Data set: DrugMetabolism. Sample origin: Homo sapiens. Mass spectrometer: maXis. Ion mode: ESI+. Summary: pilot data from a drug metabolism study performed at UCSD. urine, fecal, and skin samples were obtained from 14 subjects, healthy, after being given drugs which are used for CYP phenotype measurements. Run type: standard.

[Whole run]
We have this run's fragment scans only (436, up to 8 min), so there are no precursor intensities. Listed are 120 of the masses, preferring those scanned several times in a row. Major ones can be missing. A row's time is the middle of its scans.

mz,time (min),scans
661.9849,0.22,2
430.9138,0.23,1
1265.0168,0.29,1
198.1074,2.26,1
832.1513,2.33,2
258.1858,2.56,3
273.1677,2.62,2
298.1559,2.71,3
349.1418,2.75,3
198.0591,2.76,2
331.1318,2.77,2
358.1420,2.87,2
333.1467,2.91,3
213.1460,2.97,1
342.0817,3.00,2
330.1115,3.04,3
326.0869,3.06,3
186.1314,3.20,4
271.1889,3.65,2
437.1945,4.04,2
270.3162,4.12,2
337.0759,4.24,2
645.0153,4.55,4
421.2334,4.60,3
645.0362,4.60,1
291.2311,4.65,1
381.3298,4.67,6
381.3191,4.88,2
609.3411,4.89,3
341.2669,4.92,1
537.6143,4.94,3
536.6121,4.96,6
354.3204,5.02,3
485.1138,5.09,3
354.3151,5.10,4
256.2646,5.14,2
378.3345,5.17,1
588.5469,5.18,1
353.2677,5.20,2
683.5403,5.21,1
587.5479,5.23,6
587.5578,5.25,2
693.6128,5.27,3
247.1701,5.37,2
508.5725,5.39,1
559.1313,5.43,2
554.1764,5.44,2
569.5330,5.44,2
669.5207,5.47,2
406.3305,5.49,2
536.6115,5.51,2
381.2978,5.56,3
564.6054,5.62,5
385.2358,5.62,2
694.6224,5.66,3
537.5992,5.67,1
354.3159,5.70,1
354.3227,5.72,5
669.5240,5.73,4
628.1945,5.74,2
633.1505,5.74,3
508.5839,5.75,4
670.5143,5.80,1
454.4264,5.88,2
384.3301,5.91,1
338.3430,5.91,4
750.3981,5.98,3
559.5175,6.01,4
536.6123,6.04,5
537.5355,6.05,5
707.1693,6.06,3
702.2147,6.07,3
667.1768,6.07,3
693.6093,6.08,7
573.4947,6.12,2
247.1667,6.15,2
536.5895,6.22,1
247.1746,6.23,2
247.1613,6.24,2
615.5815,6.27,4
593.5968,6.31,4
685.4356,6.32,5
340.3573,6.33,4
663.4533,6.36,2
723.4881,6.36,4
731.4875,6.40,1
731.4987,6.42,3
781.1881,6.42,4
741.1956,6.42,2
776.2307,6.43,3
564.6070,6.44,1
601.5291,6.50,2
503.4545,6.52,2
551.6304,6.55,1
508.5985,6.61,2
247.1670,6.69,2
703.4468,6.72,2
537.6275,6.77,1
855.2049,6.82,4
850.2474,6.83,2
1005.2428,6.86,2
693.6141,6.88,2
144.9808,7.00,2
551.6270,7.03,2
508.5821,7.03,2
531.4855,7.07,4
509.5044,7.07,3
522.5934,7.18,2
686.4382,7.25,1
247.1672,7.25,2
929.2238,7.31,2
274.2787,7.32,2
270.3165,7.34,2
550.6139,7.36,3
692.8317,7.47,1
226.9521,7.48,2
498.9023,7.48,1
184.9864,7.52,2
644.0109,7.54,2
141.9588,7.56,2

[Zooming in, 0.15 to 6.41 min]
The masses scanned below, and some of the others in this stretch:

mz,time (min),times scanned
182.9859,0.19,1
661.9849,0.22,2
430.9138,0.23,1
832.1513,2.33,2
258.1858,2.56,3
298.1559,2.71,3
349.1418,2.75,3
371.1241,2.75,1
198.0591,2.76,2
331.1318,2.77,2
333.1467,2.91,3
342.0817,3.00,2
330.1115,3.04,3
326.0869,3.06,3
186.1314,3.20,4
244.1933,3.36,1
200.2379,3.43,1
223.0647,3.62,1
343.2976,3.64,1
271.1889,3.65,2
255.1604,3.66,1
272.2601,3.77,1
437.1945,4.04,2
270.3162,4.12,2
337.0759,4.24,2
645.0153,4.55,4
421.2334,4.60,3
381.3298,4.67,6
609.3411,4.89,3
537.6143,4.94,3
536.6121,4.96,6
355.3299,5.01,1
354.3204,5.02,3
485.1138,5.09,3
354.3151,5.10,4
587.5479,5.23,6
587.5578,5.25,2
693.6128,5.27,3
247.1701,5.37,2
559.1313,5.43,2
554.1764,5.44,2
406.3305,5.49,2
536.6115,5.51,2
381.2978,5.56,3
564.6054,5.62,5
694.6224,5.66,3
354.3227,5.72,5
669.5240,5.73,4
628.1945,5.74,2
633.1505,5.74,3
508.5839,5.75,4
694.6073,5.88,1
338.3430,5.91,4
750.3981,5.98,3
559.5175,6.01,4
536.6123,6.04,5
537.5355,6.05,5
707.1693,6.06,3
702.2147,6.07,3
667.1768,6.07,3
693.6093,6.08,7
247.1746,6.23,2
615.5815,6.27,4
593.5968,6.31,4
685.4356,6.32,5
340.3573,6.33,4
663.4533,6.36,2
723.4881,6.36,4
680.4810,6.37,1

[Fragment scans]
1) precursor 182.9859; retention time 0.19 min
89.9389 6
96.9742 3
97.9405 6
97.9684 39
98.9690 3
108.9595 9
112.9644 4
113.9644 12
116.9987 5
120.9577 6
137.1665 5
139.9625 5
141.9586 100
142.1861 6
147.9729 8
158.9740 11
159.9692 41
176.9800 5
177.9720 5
Likely inorganic or metal-containing ion.

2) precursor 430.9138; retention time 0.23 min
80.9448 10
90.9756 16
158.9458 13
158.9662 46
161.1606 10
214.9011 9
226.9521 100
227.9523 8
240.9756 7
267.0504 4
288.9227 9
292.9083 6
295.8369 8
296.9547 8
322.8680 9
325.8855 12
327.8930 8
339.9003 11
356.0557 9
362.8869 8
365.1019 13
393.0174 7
Likely salt cluster ion. A better scan would help confirm this.

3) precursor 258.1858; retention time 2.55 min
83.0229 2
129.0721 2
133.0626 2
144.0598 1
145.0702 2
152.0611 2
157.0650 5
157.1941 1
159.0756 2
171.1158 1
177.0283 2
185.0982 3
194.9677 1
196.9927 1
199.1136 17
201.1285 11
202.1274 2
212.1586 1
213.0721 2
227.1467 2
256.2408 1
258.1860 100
Composition C17H24NO+; not identified further. A better scan would help confirm this.

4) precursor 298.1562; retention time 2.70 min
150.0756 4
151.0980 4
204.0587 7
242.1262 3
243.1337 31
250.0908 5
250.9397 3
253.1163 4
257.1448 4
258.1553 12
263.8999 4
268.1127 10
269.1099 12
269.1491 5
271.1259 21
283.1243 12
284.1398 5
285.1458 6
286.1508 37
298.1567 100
Ion formula probably C17H20N3O2+. A better scan would help confirm this.

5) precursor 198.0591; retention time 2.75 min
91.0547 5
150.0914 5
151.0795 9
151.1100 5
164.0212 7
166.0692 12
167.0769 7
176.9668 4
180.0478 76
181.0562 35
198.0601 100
Tentative formulas, best first: C9H12NO2S+, score 0.60. Top candidate: [M+H]+ of C9H11NO2S. Under C9H12NO2S+: fragment formulas: 180.0478 C9H10NOS+, 150.0914 C9H12NO+, 91.0547 C7H7+. Mass differences fit H2O to 180.0478.

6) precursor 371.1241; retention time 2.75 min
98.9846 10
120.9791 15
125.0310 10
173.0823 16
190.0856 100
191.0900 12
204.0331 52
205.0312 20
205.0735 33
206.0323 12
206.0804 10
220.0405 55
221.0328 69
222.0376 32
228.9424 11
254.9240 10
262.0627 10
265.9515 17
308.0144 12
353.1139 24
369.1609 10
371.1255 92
Tentative formulas, best first: C14H24N2NaO6S+, score 0.09. Mass differences fit H2O to 353.1139.

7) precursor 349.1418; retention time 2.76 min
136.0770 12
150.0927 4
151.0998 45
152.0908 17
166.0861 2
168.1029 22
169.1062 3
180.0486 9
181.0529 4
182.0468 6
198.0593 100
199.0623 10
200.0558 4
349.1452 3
Ion formula probably C20H22NaO4+. Another ion of the same compound would help confirm this. Much of the strong signal is not assigned to this ion.

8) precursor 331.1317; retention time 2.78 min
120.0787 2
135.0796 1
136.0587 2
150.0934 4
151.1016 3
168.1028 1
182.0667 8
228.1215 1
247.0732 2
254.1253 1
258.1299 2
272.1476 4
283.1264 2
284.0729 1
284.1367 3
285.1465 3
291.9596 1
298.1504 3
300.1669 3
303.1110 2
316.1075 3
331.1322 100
Tentative formulas, best first: C14H23N2O5S+, score 0.08. Mass differences fit CH4S to 283.1264.

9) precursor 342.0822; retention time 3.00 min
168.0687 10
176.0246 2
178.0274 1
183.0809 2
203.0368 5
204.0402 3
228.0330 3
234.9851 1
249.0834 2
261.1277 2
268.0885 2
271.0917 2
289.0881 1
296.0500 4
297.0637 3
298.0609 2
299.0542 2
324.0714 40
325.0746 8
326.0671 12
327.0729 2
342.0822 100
Likely alpha-Hydroxymidazolam, OCc1ncc2n1-c1ccc(Cl)cc1C(c1ccccc1F)=NC2 (C18H13ClFN3O, [M+H]+). A better scan would help confirm this.
Structure candidates for C18H13ClFN3O [M+H]+, most likely first: alpha-Hydroxymidazolam, OCc1ncc2n1-c1ccc(Cl)cc1C(c1ccccc1F)=NC2 73% | 4-hydroxymidazolam, Cc1ncc2n1-c1ccc(Cl)cc1C(c1ccccc1F)=NC2O 9% | not listed 18%

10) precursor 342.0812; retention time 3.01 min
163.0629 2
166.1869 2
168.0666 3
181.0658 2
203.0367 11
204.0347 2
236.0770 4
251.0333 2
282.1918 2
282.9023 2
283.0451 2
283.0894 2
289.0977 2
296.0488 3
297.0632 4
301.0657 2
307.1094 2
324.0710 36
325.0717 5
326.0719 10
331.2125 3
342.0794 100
Assigned product ions: 324.0710 C18H12ClFN3+, 283.0451 C16H9ClFN2+, 204.0347 C7H8ClFN3O+. Formula C18H13ClFN3O, ion [M+H]+. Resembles alpha-Hydroxymidazolam (OCc1ncc2n1-c1ccc(Cl)cc1C(c1ccccc1F)=NC2) but not peak for peak; possibly an isomer.

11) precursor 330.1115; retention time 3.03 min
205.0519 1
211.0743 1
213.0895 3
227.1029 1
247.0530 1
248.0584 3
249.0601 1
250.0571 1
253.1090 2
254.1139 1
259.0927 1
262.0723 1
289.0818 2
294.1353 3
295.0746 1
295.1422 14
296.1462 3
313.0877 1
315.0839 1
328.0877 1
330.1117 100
Ion formula probably C16H17ClN5O+.

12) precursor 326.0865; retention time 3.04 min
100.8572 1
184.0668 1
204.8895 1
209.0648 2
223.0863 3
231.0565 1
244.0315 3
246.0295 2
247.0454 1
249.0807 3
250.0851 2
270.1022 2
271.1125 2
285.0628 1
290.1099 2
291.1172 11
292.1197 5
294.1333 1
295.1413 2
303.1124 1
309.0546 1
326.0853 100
Peaks explained: 309.0546 C18H11ClFN2+, 290.1099 C18H13FN3+, 249.0807 C16H10FN2+, 244.0315 C14H8ClFN+. Tentatively Midazolam, Cc1ncc2n1-c1ccc(Cl)cc1C(c1ccccc1F)=NC2 (C18H13ClFN3, [M+H]+).

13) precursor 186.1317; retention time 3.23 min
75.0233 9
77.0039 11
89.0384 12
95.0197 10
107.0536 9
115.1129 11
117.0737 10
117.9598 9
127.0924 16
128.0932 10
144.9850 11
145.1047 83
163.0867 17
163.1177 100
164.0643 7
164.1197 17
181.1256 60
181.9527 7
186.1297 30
No annotation.

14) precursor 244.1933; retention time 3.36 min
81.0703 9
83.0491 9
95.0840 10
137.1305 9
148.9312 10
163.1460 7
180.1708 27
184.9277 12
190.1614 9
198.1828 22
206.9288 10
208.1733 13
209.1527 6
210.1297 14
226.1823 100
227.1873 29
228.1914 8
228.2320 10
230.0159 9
Composition C13H26NO3+; not identified further. A better scan would help confirm this.

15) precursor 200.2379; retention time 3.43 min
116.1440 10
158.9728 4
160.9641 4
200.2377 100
Ion formula probably C13H30N+.

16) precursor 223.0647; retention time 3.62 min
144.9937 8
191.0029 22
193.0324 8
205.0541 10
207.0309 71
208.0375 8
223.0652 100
Ion formula probably C9H11N4OS+.
Structure candidates for C9H10N4OS [M+H]+, most likely first: 4-amino-3-(2-methoxyphenyl)-1H-1,2,4-triazole-5-thione, COc1ccccc1-c1n[nH]c(=S)n1N 42% | not listed 58%

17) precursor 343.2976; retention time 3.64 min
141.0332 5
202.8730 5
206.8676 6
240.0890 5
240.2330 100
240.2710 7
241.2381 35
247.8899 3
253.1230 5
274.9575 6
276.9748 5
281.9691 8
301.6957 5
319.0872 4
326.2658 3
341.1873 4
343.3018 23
Ion formula probably C19H39N2O3+.

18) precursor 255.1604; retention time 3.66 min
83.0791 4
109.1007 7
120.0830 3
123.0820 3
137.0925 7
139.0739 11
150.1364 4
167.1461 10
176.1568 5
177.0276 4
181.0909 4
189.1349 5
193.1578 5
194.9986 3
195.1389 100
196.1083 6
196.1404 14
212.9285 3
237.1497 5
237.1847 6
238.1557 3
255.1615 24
Likely formula C14H22O4 ([M+H]+, ion C14H23O4+). A better scan would help confirm this.

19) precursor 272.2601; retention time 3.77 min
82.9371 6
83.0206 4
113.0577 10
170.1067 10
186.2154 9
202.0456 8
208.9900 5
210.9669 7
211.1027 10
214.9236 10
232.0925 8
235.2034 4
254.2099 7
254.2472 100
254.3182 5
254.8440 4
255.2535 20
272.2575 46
Ion formula probably C16H34NO2+.

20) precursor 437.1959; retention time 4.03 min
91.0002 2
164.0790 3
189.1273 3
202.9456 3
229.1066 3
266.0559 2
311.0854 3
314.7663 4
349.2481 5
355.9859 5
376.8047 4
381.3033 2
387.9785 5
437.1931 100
Ion formula probably C24H30NaO6+. Another ion of the same compound would help confirm this.

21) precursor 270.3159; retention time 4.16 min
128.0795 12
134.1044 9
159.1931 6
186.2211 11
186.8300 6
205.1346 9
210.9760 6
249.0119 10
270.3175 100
Ion formula probably C18H40N+.

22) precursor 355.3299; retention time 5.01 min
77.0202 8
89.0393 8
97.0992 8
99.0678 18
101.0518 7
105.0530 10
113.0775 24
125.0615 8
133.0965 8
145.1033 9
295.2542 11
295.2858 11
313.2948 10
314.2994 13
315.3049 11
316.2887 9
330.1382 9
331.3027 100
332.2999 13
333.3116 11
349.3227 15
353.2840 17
Fragments with one fitting formula: 105.0530 C4H9O3+, 97.0992 C7H13+.

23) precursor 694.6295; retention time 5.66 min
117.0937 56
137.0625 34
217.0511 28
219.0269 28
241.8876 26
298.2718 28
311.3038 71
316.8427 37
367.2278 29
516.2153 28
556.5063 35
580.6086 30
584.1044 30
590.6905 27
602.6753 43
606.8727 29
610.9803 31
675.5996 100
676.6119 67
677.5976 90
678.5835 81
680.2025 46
Mass differences fit NH3 to 677.5976, H2O to 676.6119.

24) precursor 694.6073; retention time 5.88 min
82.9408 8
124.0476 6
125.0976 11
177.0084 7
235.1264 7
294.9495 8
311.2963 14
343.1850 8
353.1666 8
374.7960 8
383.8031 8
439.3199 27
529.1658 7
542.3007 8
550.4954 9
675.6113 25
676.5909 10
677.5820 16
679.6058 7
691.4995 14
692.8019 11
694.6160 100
Mass differences fit NH3 to 677.5820, H2O to 676.5909.

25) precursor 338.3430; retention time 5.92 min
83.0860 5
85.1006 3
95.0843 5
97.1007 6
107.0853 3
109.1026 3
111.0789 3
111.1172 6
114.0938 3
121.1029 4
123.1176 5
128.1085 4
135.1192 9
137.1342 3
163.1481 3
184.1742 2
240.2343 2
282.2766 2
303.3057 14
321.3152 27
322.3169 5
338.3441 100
Peaks explained: 321.3152 C22H41O+, 303.3057 C22H39+, 123.1176 C9H15+, 111.1172 C8H15+, 97.1007 C7H13+, 95.0843 C7H11+. Composition C22H44NO+; not identified further. Class: Fatty Acyls.

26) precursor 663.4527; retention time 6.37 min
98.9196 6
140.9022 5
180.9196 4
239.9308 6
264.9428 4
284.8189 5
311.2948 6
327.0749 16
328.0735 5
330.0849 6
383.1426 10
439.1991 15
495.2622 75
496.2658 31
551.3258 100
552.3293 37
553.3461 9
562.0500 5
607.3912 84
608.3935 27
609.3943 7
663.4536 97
[M+H]+ of C42H63O4P. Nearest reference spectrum Tris(2,4-di-tert-butylphenyl)phosphate, c1(C(C)(C)C)cc(C(C)(C)C)ccc1OP(=O)(Oc1ccc(C(C)(C)C)cc1C(C)(C)C)Oc1ccc(C(C)(C)C)cc1C(C)(C)C; the fit is partial, so an isomer is as likely.

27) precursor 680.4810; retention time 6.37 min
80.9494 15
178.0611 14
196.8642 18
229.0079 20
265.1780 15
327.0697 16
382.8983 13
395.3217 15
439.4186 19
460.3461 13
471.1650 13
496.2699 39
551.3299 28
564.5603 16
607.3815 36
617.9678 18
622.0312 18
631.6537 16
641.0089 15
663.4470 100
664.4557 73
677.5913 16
Elutes with scan 26, and the two masses fit one molecule, C42H63O4P, as [M+H]+ there and [M+NH4]+ here. Likely Tris(2,4-di-tert-butylphenyl)phosphate, CC(C)(C)c1ccc(OP(=O)(Oc2ccc(C(C)(C)C)cc2C(C)(C)C)Oc2ccc(C(C)(C)C)cc2C(C)(C)C)c(C(C)(C)C)c1 (C42H63O4P, [M+NH4]+). A better scan would help confirm this.
Structure candidates for C42H63O4P [M+NH4]+, most likely first: Tris(2,4-di-tert-butylphenyl)phosphate, CC(C)(C)c1ccc(OP(=O)(Oc2ccc(C(C)(C)C)cc2C(C)(C)C)Oc2ccc(C(C)(C)C)cc2C(C)(C)C)c(C(C)(C)C)c1 73% | not listed 27%

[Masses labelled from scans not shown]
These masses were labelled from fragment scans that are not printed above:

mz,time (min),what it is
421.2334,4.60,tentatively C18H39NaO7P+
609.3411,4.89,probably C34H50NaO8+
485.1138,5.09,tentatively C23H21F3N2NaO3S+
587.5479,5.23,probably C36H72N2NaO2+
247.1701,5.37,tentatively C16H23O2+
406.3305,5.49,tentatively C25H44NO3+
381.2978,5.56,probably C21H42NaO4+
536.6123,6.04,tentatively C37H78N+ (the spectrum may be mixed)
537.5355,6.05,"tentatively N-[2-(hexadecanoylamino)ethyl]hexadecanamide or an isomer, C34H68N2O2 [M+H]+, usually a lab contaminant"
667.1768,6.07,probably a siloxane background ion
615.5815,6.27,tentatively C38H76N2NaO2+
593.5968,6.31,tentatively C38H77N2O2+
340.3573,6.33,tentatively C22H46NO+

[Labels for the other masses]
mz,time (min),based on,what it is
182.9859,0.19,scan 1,probably an inorganic or metal-containing ion
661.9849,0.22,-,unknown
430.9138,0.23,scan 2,probably a salt cluster ion
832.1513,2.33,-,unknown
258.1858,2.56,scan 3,probably C17H24NO+
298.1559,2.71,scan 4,tentatively C17H20N3O2+
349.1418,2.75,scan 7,tentatively C20H22NaO4+ (the spectrum may be mixed)
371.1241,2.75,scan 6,unknown
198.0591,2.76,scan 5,unknown
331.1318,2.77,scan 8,unknown
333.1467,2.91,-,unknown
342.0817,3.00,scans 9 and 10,"likely alpha-Hydroxymidazolam, C18H13ClFN3O [M+H]+"
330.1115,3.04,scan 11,tentatively C16H17ClN5O+
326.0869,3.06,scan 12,"tentatively Midazolam, C18H13ClFN3 [M+H]+"
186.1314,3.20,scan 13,unknown
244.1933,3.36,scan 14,probably C13H26NO3+
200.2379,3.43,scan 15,tentatively C13H30N+
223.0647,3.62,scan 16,tentatively C9H11N4OS+
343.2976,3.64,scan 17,tentatively C19H39N2O3+
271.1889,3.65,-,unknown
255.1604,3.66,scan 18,probably C14H22O4 [M+H]+
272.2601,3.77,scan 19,tentatively C16H34NO2+
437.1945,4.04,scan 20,tentatively C24H30NaO6+
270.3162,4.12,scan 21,tentatively C18H40N+
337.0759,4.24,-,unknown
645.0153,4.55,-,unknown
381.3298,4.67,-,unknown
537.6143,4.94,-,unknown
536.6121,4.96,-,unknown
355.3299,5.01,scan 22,unknown
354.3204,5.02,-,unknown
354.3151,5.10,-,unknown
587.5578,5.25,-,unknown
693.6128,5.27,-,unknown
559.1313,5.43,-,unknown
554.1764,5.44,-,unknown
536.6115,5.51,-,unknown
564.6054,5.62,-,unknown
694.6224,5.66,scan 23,unknown
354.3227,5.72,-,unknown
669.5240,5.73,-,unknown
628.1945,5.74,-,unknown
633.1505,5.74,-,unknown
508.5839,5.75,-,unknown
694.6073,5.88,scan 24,unknown
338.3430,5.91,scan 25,C22H44NO+
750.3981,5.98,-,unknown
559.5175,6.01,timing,"probably [M+Na]+ of the molecule that gives 537.5355 (tentatively N-[2-(hexadecanoylamino)ethyl]hexadecanamide or an isomer), usually a lab contaminant"
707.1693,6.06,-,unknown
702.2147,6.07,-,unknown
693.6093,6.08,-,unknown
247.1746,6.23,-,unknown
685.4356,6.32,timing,"probably [M+Na]+ of the molecule that gives 680.4810 (likely Tris(2,4-di-tert-butylphenyl)phosphate), usually a lab contaminant"
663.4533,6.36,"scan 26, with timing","probably [M+H]+ of the molecule that gives 680.4810 (likely Tris(2,4-di-tert-butylphenyl)phosphate), usually a lab contaminant"
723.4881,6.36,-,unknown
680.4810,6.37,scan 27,"likely Tris(2,4-di-tert-butylphenyl)phosphate, C42H63O4P [M+NH4]+, usually a lab contaminant"

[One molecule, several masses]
- At 6.05 min, 2 masses probably come from one molecule, tentatively N-[2-(hexadecanoylamino)ethyl]hexadecanamide or an isomer (C34H68N2O2), usually a lab contaminant: 537.5355 [M+H]+ and 559.5175 [M+Na]+.
- At 6.37 min, 3 masses probably come from one molecule, likely Tris(2,4-di-tert-butylphenyl)phosphate (C42H63O4P), usually a lab contaminant: 680.4810 [M+NH4]+, 663.4533 [M+H]+ and 685.4356 [M+Na]+.